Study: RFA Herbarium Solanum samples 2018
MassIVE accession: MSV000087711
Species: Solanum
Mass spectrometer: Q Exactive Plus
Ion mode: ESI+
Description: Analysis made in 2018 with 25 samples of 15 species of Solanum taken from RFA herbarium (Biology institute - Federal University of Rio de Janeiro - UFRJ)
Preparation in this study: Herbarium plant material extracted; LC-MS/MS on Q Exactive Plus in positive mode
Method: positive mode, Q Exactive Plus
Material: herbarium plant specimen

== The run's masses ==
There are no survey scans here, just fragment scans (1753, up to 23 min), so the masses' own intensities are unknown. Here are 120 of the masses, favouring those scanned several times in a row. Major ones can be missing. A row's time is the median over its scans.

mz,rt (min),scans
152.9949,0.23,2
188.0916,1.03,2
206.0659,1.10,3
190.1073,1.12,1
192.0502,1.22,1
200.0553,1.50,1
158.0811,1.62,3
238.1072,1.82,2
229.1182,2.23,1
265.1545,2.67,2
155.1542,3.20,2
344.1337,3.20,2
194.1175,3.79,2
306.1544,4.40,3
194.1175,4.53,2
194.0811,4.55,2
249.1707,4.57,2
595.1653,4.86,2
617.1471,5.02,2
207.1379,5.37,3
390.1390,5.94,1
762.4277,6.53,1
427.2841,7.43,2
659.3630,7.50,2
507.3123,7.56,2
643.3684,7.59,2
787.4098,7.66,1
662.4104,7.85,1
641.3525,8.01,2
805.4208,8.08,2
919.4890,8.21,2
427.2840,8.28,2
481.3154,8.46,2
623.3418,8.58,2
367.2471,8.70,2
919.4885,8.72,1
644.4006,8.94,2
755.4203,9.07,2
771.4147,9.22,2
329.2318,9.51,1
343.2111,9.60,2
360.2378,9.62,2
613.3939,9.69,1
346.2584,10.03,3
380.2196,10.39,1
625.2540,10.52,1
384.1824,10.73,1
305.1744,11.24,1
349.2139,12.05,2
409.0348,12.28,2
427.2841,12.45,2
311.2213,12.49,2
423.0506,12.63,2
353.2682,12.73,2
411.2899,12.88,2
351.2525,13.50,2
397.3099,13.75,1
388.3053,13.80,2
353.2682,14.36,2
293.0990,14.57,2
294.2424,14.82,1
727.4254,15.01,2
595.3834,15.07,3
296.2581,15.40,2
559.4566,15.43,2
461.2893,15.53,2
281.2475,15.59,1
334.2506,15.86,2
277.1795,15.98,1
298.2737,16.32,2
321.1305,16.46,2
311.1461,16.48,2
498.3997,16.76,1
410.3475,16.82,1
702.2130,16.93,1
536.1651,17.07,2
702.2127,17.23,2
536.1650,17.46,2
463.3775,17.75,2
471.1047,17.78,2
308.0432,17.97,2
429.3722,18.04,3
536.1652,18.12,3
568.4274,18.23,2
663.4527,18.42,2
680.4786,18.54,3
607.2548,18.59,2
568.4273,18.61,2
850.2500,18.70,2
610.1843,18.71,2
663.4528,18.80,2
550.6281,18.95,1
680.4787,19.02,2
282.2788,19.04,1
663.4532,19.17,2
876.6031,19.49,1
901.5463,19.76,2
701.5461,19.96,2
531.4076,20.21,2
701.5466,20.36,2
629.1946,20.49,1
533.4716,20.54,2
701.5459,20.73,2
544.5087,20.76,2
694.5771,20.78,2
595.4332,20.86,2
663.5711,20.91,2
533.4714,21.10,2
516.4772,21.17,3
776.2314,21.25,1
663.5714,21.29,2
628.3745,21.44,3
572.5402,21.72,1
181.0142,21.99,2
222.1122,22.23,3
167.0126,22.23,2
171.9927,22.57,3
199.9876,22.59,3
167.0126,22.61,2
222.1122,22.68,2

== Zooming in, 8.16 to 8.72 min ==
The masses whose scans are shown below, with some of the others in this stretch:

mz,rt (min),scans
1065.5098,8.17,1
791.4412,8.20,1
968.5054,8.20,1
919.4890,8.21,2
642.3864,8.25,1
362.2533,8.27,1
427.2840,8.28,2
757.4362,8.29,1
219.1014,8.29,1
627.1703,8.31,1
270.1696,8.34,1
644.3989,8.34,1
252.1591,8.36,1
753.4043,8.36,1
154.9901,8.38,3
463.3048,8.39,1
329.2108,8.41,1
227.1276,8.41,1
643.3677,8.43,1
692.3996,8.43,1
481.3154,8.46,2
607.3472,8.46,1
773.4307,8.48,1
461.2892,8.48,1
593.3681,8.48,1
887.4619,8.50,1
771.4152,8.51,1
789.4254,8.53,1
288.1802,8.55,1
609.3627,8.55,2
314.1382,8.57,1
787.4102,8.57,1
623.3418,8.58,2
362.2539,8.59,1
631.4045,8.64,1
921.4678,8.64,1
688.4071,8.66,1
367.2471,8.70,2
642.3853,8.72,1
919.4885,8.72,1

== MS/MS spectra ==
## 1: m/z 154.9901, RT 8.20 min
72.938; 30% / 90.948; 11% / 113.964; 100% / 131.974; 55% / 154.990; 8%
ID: Reads as inorganic or metal-containing ion.

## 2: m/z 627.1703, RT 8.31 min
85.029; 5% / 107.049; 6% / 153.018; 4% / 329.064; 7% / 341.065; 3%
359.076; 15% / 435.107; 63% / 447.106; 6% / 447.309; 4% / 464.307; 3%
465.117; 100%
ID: Ion C31H31O14+, likely [M+H]+ of C31H30O14; structure open.
Peak formulas, by exact mass:
85.029 C4H5O2+
107.049 C7H7O+
329.064 C17H13O7+
359.076 C18H15O8+
435.107 C24H19O8+ (C7H12O6 lost)
447.106 C25H19O8+ (C6H12O6 lost)
465.117 C25H21O9+ (C6H10O5 lost)

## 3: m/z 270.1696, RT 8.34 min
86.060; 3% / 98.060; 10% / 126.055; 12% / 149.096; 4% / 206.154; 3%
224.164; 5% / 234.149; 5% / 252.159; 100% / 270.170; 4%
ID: Ion C14H24NO4+, likely [M+H]+ of C14H23NO4; structure open.
Structure candidates for C14H23NO4 [M+H]+, most likely first:
O=C(O)CCCCCCCC(=O)CN1CCCC1=O (in silico), p=14%
none of these, p=86%
Peak formulas, by exact mass:
98.060 C5H8NO+ (C9H16O3 lost)
126.055 C6H8NO2+ (C8H16O2 lost)
149.096 C10H13O+ (C4H11NO3 lost)
224.164 C13H22NO2+ (CH2O2 lost)
234.149 C14H20NO2+ (2 H2O lost)
252.159 C14H22NO3+ (H2O lost)
270.170 precursor

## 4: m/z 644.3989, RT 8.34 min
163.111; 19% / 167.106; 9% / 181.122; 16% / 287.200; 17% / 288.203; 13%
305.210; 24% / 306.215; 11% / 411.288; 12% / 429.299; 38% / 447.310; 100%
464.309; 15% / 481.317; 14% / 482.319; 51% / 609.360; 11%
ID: Ion C33H58NO11+, likely [M+NH4]+ of C33H54O11; structure open.
Peak formulas, by exact mass:
163.111 C11H15O+
167.106 C10H15O2+
181.122 C11H17O2+
287.200 C19H27O2+
305.210 C19H29O3+
447.310 C27H43O5+ (C6H15NO6 lost)
481.317 C27H45O7+ (C6H13NO4 lost)

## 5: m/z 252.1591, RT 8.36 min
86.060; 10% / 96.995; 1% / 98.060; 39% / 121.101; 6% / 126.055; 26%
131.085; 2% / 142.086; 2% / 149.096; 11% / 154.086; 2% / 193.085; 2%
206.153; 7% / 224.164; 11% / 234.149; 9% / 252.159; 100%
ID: Comes out with scan 3, and the two masses fit one molecule, C14H23NO4, as [M+H]+ there and [M+H-H2O]+ here. That would make the ion C14H22NO3+.
Peak formulas, by exact mass:
86.060 C4H8NO+ (C10H14O2 lost)
98.060 C5H8NO+ (C9H14O2 lost)
121.101 C9H13+ (C5H9NO3 lost)
126.055 C6H8NO2+ (C8H14O lost)
131.085 C10H11+ (C4H11NO3 lost)
142.086 C7H12NO2+ (C7H10O lost)
149.096 C10H13O+ (C4H9NO2 lost)
154.086 C8H12NO2+ (C6H10O lost)
193.085 C11H13O3+ (C3H9N lost)
206.153 C13H20NO+ (CH2O2 lost)
224.164 C13H22NO2+ (CO lost)
234.149 C14H20NO2+ (H2O lost)
252.159 precursor

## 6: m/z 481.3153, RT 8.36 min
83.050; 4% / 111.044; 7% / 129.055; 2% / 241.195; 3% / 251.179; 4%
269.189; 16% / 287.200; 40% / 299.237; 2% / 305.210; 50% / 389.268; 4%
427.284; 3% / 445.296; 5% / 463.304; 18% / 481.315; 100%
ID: Composition C27H45O7+; not identified further.
Peak formulas, by exact mass:
83.050 C5H7O+
111.044 C6H7O2+
129.055 C6H9O3+
241.195 C18H25+
251.179 C19H23+
287.200 C19H27O2+ (C8H18O5 lost)
299.237 C21H31O+ (C6H14O6 lost)
305.210 C19H29O3+ (C8H16O4 lost)
389.268 C24H37O4+ (C3H8O3 lost)
427.284 C27H39O4+ (3 H2O lost)
463.304 C27H43O6+ (H2O lost)
481.315 precursor

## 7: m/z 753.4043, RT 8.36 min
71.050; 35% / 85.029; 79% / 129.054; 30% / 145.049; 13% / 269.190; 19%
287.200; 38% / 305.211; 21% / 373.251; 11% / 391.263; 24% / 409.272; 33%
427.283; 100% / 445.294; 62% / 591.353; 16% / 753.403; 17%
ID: Ion C39H61O14+, likely [M+H]+ of C39H60O14; structure open.
Peak formulas, by exact mass:
71.050 C4H7O+
85.029 C4H5O2+
129.054 C6H9O3+
145.049 C6H9O4+
269.190 C19H25O+
287.200 C19H27O2+
305.211 C19H29O3+
373.251 C27H33O+
391.263 C27H35O2+
409.272 C27H37O3+
427.283 C27H39O4+
445.294 C27H41O5+
591.353 C33H51O9+ (C6H10O5 lost)
753.403 precursor

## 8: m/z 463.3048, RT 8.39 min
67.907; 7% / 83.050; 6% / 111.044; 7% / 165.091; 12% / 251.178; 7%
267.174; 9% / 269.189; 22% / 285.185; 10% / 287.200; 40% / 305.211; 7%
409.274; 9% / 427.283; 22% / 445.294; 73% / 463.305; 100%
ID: Composition C27H43O6+; not identified further.
Peak formulas, by exact mass:
83.050 C5H7O+
111.044 C6H7O2+
165.091 C10H13O2+
251.178 C19H23+
269.189 C19H25O+ (C8H18O5 lost)
285.185 C19H25O2+ (C8H18O4 lost)
287.200 C19H27O2+ (C8H16O4 lost)
305.211 C19H29O3+ (C8H14O3 lost)
409.274 C27H37O3+ (3 H2O lost)
427.283 C27H39O4+ (2 H2O lost)
445.294 C27H41O5+ (H2O lost)
463.305 precursor

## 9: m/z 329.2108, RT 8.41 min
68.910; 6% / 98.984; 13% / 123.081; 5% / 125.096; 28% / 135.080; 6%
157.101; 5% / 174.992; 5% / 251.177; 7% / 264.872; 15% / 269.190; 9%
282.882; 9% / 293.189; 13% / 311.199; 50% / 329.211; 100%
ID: Ion C21H29O3+, likely [M+H]+ of C21H28O3; structure open.

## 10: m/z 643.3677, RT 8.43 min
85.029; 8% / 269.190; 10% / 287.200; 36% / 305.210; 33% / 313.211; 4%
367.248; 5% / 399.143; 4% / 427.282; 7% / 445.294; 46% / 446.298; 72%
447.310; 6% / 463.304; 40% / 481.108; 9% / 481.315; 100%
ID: Ion C33H55O12+, likely [M+H]+ of C33H54O12; structure open. Likely class: Steroids and steroid derivatives.
Peak formulas, by exact mass:
85.029 C4H5O2+
269.190 C19H25O+
287.200 C19H27O2+
305.210 C19H29O3+
367.248 C21H35O5+
445.294 C27H41O5+ (C6H14O7 lost)
447.310 C27H43O5+ (C6H12O7 lost)
481.315 C27H45O7+ (C6H10O5 lost)

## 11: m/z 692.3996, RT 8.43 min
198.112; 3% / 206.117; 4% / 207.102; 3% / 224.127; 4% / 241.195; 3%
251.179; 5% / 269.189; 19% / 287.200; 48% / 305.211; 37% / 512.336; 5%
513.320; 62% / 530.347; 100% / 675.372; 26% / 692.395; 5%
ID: Best ion formula, uncertain: C37H58NO11+.
Peak formulas, by exact mass:
206.117 C12H16NO2+
224.127 C12H18NO3+
251.179 C19H23+
287.200 C19H27O2+
305.211 C19H29O3+
512.336 C31H46NO5+ (C6H12O6 lost)
513.320 C31H45O6+ (C6H13NO5 lost)
530.347 C31H48NO6+ (C6H10O5 lost)
675.372 C37H55O11+ (NH3 lost)
692.395 precursor

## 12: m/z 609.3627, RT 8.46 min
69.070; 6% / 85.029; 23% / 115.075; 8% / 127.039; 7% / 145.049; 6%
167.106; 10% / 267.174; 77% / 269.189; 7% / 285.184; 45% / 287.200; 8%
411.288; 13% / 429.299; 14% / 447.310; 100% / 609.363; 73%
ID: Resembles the [M+H]+ spectrum of (1beta,3beta,9xi,11alpha,14xi)-1,3,11-Trihydroxyfurosta-5,20(22),25-trien-27-yl beta-D-glucopyranoside (C=C(CCC1=C(C)C2C(CC3C4CC=C5CC(O)CC(O)C5(C)C4C(O)CC32C)O1)COC1OC(CO)C(O)C(O)C1O, m/z 607.3477); the precursor differs by +H2. (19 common, 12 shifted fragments) That gives C33H52O10 ([M+H]+). The scaffold is a hypothesis.
Peak formulas, by exact mass:
69.070 C5H9+
85.029 C4H5O2+
115.075 C6H11O2+
127.039 C6H7O3+
145.049 C6H9O4+
167.106 C10H15O2+
267.174 C19H23O+
269.189 C19H25O+
285.184 C19H25O2+
287.200 C19H27O2+
411.288 C27H39O3+ (C6H14O7 lost)
429.299 C27H41O4+ (C6H12O6 lost)
447.310 C27H43O5+ (C6H10O5 lost)
609.363 precursor

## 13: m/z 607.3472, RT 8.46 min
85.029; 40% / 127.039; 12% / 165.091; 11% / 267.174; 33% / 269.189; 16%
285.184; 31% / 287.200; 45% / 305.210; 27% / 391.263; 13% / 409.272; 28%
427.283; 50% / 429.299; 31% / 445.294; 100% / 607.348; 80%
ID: Composition C33H51O10+; not identified further.
Peak formulas, by exact mass:
85.029 C4H5O2+
127.039 C6H7O3+
165.091 C10H13O2+
267.174 C19H23O+
269.189 C19H25O+
285.184 C19H25O2+
287.200 C19H27O2+
305.210 C19H29O3+
427.283 C27H39O4+ (C6H12O6 lost)
429.299 C27H41O4+ (C6H10O6 lost)
445.294 C27H41O5+ (C6H10O5 lost)
607.348 precursor

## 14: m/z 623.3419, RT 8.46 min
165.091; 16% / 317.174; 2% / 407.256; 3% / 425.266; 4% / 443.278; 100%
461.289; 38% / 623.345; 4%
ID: Ion C33H51O11+, likely [M+H]+ of C33H50O11; structure open.
Peak formulas, by exact mass:
165.091 C10H13O2+
443.278 C27H39O5+ (C6H12O6 lost)
461.289 C27H41O6+ (C6H10O5 lost)
623.345 precursor

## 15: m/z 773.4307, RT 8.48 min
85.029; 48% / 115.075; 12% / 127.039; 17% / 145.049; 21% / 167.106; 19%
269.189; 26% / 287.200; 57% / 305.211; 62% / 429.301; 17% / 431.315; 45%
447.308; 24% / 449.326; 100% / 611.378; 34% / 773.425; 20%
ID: Ion C39H65O15+, likely [M+H]+ of C39H64O15; structure open.
Structure candidates for C39H64O15 [M+H]+, most likely first:
CC(CCC1(O)OC2CC3C4CC(=O)C5CC(OC6OC(CO)C(O)C(O)C6O)CCC5(C)C4CCC3(C)C2C1C)COC1OC(CO)C(O)C(O)C1O, p=18%
none of these, p=82%
Peak formulas, by exact mass:
85.029 C4H5O2+
115.075 C6H11O2+
127.039 C6H7O3+
145.049 C6H9O4+
167.106 C10H15O2+
269.189 C19H25O+
287.200 C19H27O2+
305.211 C19H29O3+
429.301 C27H41O4+
431.315 C27H43O4+
449.326 C27H45O5+
611.378 C33H55O10+ (C6H10O5 lost)
773.425 precursor

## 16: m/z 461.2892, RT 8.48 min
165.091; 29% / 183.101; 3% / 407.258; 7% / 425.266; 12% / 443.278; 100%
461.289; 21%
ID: Composition C27H41O6+; not identified further.
Peak formulas, by exact mass:
165.091 C10H13O2+
407.258 C27H35O3+ (3 H2O lost)
443.278 C27H39O5+ (H2O lost)
461.289 precursor

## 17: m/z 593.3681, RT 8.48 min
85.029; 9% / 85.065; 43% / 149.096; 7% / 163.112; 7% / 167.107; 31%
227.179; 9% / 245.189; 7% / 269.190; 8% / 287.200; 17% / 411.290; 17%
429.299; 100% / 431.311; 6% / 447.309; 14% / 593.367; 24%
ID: Composition C33H53O9+; not identified further. Likely class: Steroids and steroid derivatives.
Peak formulas, by exact mass:
85.029 C4H5O2+
85.065 C5H9O+
149.096 C10H13O+
163.112 C11H15O+
167.107 C10H15O2+
227.179 C17H23+
245.189 C17H25O+
269.190 C19H25O+
287.200 C19H27O2+
411.290 C27H39O3+ (C6H14O6 lost)
429.299 C27H41O4+ (C6H12O5 lost)
447.309 C27H43O5+ (C6H10O4 lost)
593.367 precursor

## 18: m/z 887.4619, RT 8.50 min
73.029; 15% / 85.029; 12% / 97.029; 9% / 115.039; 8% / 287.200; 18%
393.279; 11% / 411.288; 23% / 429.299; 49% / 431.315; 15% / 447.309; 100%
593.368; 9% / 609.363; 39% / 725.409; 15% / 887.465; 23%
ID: Composition C44H71O18+; not identified further. Likely class: Steroids and steroid derivatives.
Peak formulas, by exact mass:
73.029 C3H5O2+
85.029 C4H5O2+
97.029 C5H5O2+
115.039 C5H7O3+
287.200 C19H27O2+
393.279 C27H37O2+
429.299 C27H41O4+
431.315 C27H43O4+
447.309 C27H43O5+
593.368 C33H53O9+
609.363 C33H53O10+
725.409 C38H61O13+ (C6H10O5 lost)
887.465 precursor

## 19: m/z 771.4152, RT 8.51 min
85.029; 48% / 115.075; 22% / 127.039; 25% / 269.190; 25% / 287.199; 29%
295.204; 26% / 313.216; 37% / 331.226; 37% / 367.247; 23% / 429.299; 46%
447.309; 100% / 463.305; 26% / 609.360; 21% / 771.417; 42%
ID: Composition C39H63O15+; not identified further.
Peak formulas, by exact mass:
85.029 C4H5O2+
115.075 C6H11O2+
127.039 C6H7O3+
269.190 C19H25O+
313.216 C21H29O2+
331.226 C21H31O3+
367.247 C21H35O5+
429.299 C27H41O4+
447.309 C27H43O5+
463.305 C27H43O6+
771.417 precursor

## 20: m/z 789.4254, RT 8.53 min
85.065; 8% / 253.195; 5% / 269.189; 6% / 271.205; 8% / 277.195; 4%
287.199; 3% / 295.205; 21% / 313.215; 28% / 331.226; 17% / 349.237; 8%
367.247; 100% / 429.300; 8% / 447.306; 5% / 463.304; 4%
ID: Best ion formula, uncertain: C39H65O16+.
Peak formulas, by exact mass:
85.065 C5H9O+
253.195 C19H25+
269.189 C19H25O+
271.205 C19H27O+
295.205 C21H27O+
313.215 C21H29O2+
331.226 C21H31O3+
349.237 C21H33O4+
367.247 C21H35O5+
429.300 C27H41O4+

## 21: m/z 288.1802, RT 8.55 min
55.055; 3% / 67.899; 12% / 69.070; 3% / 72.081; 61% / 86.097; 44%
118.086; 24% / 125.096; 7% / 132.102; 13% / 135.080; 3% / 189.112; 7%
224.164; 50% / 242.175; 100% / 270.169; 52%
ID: Ion C14H26NO5+, likely [M+H]+ of C14H25NO5; structure open.
Structure candidates for C14H25NO5 [M+H]+, most likely first:
CC(C)C(NC(=O)CCCCCCCC(=O)O)C(=O)O (in silico), p=19%
none of these, p=81%
Peak formulas, by exact mass:
72.081 C4H10N+
86.097 C5H12N+
118.086 C5H12NO2+ (C9H14O3 lost)
125.096 C8H13O+ (C6H13NO4 lost)
132.102 C6H14NO2+ (C8H12O3 lost)
189.112 C9H17O4+ (C5H9NO lost)
224.164 C13H22NO2+ (CH2O2 + H2O lost)
242.175 C13H24NO3+ (CH2O2 lost)
270.169 C14H24NO4+ (H2O lost)

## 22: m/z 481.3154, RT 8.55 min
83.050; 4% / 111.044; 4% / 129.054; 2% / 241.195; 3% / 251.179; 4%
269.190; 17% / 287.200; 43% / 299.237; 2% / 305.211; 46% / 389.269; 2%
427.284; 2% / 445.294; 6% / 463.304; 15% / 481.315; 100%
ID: Composition C27H45O7+; not identified further.
Peak formulas, by exact mass:
83.050 C5H7O+
111.044 C6H7O2+
129.054 C6H9O3+
241.195 C18H25+
251.179 C19H23+
287.200 C19H27O2+ (C8H18O5 lost)
299.237 C21H31O+ (C6H14O6 lost)
305.211 C19H29O3+ (C8H16O4 lost)
389.269 C24H37O4+ (C3H8O3 lost)
427.284 C27H39O4+ (3 H2O lost)
445.294 C27H41O5+ (2 H2O lost)
463.304 C27H43O6+ (H2O lost)
481.315 precursor

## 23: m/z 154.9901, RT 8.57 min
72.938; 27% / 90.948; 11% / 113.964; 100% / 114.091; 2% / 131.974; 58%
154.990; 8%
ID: Reads as inorganic or metal-containing ion.

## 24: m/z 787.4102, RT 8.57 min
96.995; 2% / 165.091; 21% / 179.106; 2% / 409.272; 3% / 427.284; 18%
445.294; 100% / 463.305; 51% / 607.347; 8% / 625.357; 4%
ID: Best ion formula, uncertain: C39H63O16+.
Structure candidates for C39H64O17 [M+H-H2O]+, most likely first:
CC(C)(O)CCC(OC1OC(CO)C(O)C(O)C1O)C(C)(O)C1CCC2(O)C3=CC(=O)C4CC(OC5OC(CO)C(O)C(O)C5O)C(O)CC4(C)C3CCC12C, p=17%
none of these, p=83%
Peak formulas, by exact mass:
165.091 C10H13O2+
427.284 C27H39O4+
445.294 C27H41O5+
463.305 C27H43O6+
607.347 C33H51O10+ (C6H12O6 lost)

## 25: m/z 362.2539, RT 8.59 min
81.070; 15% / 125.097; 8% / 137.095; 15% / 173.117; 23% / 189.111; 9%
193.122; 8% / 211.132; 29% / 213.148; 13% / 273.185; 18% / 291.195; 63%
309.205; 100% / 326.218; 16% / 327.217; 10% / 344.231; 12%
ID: Ion C18H36NO6+, likely [M+NH4]+ of C18H32O6; structure open.
Peak formulas, by exact mass:
81.070 C6H9+
125.097 C8H13O+
137.095 C9H13O+
173.117 C9H17O3+ (C9H19NO3 lost)
189.111 C9H17O4+ (C9H19NO2 lost)
193.122 C12H17O2+
213.148 C12H21O3+ (C6H15NO3 lost)
273.185 C18H25O2+
291.195 C18H27O3+
309.205 C18H29O4+ (2 H2O + NH3 lost)
327.217 C18H31O5+ (H2O + NH3 lost)

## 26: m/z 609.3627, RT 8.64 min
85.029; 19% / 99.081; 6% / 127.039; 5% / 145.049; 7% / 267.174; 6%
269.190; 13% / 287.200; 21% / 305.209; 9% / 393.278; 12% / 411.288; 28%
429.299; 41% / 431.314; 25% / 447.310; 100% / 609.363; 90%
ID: Ion C33H53O10+, likely [M+H]+ of C33H52O10; structure open.
Peak formulas, by exact mass:
85.029 C4H5O2+
99.081 C6H11O+
127.039 C6H7O3+
145.049 C6H9O4+
267.174 C19H23O+
269.190 C19H25O+
287.200 C19H27O2+
411.288 C27H39O3+ (C6H14O7 lost)
429.299 C27H41O4+ (C6H12O6 lost)
447.310 C27H43O5+ (C6H10O5 lost)
609.363 precursor

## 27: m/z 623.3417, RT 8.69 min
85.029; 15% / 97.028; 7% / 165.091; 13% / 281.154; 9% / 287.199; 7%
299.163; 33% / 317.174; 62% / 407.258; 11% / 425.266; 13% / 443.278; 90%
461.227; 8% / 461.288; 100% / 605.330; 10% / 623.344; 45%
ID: Composition C33H51O11+; not identified further.
Peak formulas, by exact mass:
85.029 C4H5O2+
97.028 C5H5O2+
165.091 C10H13O2+
281.154 C19H21O2+
299.163 C19H23O3+
317.174 C19H25O4+
443.278 C27H39O5+ (C6H12O6 lost)
461.288 C27H41O6+ (C6H10O5 lost)
605.330 C33H49O10+ (H2O lost)
623.344 precursor

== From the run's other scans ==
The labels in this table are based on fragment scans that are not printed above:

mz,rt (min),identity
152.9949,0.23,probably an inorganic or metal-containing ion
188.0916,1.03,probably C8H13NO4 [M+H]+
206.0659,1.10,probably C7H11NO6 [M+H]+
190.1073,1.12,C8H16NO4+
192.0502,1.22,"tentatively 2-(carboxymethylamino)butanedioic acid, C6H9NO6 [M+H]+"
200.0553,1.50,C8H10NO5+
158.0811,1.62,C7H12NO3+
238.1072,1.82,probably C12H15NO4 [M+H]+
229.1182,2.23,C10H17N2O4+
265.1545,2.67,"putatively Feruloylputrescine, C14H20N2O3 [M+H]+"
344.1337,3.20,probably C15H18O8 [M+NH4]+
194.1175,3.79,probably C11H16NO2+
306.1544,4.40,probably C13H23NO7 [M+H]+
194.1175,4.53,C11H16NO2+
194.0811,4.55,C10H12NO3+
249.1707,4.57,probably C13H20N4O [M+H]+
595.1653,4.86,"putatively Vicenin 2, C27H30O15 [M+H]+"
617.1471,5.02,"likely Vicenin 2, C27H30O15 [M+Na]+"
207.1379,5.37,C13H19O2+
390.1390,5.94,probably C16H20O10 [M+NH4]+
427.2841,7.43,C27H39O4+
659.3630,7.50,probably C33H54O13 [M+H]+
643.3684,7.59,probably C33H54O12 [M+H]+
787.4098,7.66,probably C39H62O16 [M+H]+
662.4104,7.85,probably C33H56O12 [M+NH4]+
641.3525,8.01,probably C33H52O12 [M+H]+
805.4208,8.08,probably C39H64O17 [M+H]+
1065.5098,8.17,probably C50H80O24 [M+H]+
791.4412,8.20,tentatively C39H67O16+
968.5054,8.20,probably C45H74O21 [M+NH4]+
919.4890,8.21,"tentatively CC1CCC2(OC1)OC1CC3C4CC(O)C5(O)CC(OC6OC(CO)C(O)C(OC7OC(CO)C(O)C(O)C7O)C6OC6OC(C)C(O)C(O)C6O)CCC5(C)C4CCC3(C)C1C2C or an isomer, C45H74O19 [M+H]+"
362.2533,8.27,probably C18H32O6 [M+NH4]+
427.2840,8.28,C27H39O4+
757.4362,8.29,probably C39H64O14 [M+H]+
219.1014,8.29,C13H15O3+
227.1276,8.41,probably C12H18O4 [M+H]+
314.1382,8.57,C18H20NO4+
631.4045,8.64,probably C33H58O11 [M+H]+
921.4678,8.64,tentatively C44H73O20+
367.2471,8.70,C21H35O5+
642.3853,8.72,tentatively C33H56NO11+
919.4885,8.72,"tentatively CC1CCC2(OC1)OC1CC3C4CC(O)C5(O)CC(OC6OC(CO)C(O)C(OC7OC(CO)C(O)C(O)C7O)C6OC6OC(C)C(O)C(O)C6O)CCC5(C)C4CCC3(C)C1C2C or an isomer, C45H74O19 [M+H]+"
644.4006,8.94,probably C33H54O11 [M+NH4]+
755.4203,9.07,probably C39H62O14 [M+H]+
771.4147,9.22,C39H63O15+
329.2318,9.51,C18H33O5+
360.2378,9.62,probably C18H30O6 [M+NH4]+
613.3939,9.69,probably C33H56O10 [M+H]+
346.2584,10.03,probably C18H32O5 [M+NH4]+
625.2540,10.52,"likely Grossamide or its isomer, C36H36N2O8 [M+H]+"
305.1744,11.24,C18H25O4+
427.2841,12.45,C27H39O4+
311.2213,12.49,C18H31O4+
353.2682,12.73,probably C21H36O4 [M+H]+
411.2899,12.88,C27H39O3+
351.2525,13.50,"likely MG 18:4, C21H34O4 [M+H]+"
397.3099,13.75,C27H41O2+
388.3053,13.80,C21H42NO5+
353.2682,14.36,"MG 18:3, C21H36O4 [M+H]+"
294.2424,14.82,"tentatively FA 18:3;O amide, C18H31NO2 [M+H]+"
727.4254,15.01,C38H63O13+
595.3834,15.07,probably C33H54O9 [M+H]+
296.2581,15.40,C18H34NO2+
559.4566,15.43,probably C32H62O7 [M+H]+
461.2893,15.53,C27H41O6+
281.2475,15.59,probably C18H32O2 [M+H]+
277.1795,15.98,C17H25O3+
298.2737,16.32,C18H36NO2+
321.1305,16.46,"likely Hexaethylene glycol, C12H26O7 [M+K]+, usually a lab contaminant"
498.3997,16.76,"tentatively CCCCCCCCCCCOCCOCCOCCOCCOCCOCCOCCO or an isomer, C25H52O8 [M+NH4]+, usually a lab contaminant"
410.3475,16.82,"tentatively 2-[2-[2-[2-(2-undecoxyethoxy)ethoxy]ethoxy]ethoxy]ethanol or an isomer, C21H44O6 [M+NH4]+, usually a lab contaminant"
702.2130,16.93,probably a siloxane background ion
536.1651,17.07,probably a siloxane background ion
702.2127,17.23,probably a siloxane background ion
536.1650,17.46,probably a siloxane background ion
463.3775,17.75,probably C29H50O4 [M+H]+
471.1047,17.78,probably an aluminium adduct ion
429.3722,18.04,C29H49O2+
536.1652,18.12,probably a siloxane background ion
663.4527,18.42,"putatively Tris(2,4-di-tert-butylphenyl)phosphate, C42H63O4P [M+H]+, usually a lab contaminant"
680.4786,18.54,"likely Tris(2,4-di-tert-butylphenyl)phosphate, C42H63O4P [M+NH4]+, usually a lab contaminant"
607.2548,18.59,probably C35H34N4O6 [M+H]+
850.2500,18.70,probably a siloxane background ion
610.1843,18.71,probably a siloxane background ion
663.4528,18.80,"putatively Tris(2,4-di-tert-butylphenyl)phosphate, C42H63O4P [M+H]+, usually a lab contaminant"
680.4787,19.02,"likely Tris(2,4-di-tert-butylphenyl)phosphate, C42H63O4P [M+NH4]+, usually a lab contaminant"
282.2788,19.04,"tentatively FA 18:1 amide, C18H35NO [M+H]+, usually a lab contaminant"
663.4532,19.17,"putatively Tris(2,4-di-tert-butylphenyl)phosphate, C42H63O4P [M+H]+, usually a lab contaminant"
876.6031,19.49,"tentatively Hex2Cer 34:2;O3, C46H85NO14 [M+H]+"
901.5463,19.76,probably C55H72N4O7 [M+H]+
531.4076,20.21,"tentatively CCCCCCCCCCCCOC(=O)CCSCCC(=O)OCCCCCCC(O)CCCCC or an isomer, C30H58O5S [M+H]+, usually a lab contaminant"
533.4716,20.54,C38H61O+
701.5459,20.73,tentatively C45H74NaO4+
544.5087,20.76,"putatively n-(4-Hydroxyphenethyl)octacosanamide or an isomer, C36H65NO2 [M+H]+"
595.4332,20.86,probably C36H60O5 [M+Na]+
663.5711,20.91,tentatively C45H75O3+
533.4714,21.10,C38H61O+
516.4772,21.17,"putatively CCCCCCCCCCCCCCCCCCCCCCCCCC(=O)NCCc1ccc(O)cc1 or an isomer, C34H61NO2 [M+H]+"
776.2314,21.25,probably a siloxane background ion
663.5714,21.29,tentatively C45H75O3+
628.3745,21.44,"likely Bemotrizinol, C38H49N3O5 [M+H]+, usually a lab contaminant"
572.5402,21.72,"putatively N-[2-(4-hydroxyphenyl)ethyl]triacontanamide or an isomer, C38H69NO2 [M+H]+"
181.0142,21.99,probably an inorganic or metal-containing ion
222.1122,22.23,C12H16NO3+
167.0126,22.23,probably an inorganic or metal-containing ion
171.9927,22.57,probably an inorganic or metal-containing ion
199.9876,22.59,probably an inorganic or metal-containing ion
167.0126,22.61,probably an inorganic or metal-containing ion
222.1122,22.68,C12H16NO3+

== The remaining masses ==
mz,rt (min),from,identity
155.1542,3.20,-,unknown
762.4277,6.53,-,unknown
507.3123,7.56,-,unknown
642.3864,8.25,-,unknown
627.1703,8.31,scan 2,probably C31H30O14 [M+H]+
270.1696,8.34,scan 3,probably C14H23NO4 [M+H]+
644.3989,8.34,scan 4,probably C33H54O11 [M+NH4]+
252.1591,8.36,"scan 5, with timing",probably [M+H-H2O]+ of the molecule that gives 270.1696 (C14H23NO4)
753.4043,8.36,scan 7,probably C39H60O14 [M+H]+
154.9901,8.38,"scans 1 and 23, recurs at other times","probably an inorganic or metal-containing ion (perhaps background, or a peak's tail)"
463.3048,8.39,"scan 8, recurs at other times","C27H43O6+ (perhaps background, or a peak's tail)"
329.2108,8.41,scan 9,probably C21H28O3 [M+H]+
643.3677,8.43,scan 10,probably C33H54O12 [M+H]+
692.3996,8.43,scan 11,tentatively C37H58NO11+
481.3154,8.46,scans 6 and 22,C27H45O7+
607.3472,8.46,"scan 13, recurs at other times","C33H51O10+ (perhaps background, or a peak's tail)"
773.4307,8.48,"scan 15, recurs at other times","probably C39H64O15 [M+H]+ (perhaps background, or a peak's tail)"
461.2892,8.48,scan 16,C27H41O6+
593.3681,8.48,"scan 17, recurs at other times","C33H53O9+ (perhaps background, or a peak's tail)"
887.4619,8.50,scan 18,C44H71O18+
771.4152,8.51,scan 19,C39H63O15+
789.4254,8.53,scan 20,tentatively C39H65O16+
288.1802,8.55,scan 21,probably C14H25NO5 [M+H]+
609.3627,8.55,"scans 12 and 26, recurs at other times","probably C33H52O10 [M+H]+ (perhaps background, or a peak's tail)"
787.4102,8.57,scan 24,tentatively C39H63O16+
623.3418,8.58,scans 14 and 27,probably C33H50O11 [M+H]+
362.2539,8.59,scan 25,probably C18H32O6 [M+NH4]+
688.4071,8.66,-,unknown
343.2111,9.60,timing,probably [M+H]+ of the molecule that gives 360.2378 (C18H30O6)
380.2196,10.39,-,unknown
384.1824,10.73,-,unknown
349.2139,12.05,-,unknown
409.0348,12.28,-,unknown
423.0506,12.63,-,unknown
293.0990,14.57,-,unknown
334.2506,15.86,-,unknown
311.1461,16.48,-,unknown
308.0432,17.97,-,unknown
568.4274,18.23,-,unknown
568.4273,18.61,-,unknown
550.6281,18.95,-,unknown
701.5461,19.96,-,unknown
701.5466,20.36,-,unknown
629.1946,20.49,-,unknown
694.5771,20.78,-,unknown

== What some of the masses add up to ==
- At 8.34 min, 2 masses probably come from one molecule, C14H23NO4: 270.1696 [M+H]+ and 252.1591 [M+H-H2O]+.
- At 9.62 min, 2 masses probably come from one molecule, C18H30O6: 360.2378 [M+NH4]+ and 343.2111 [M+H]+.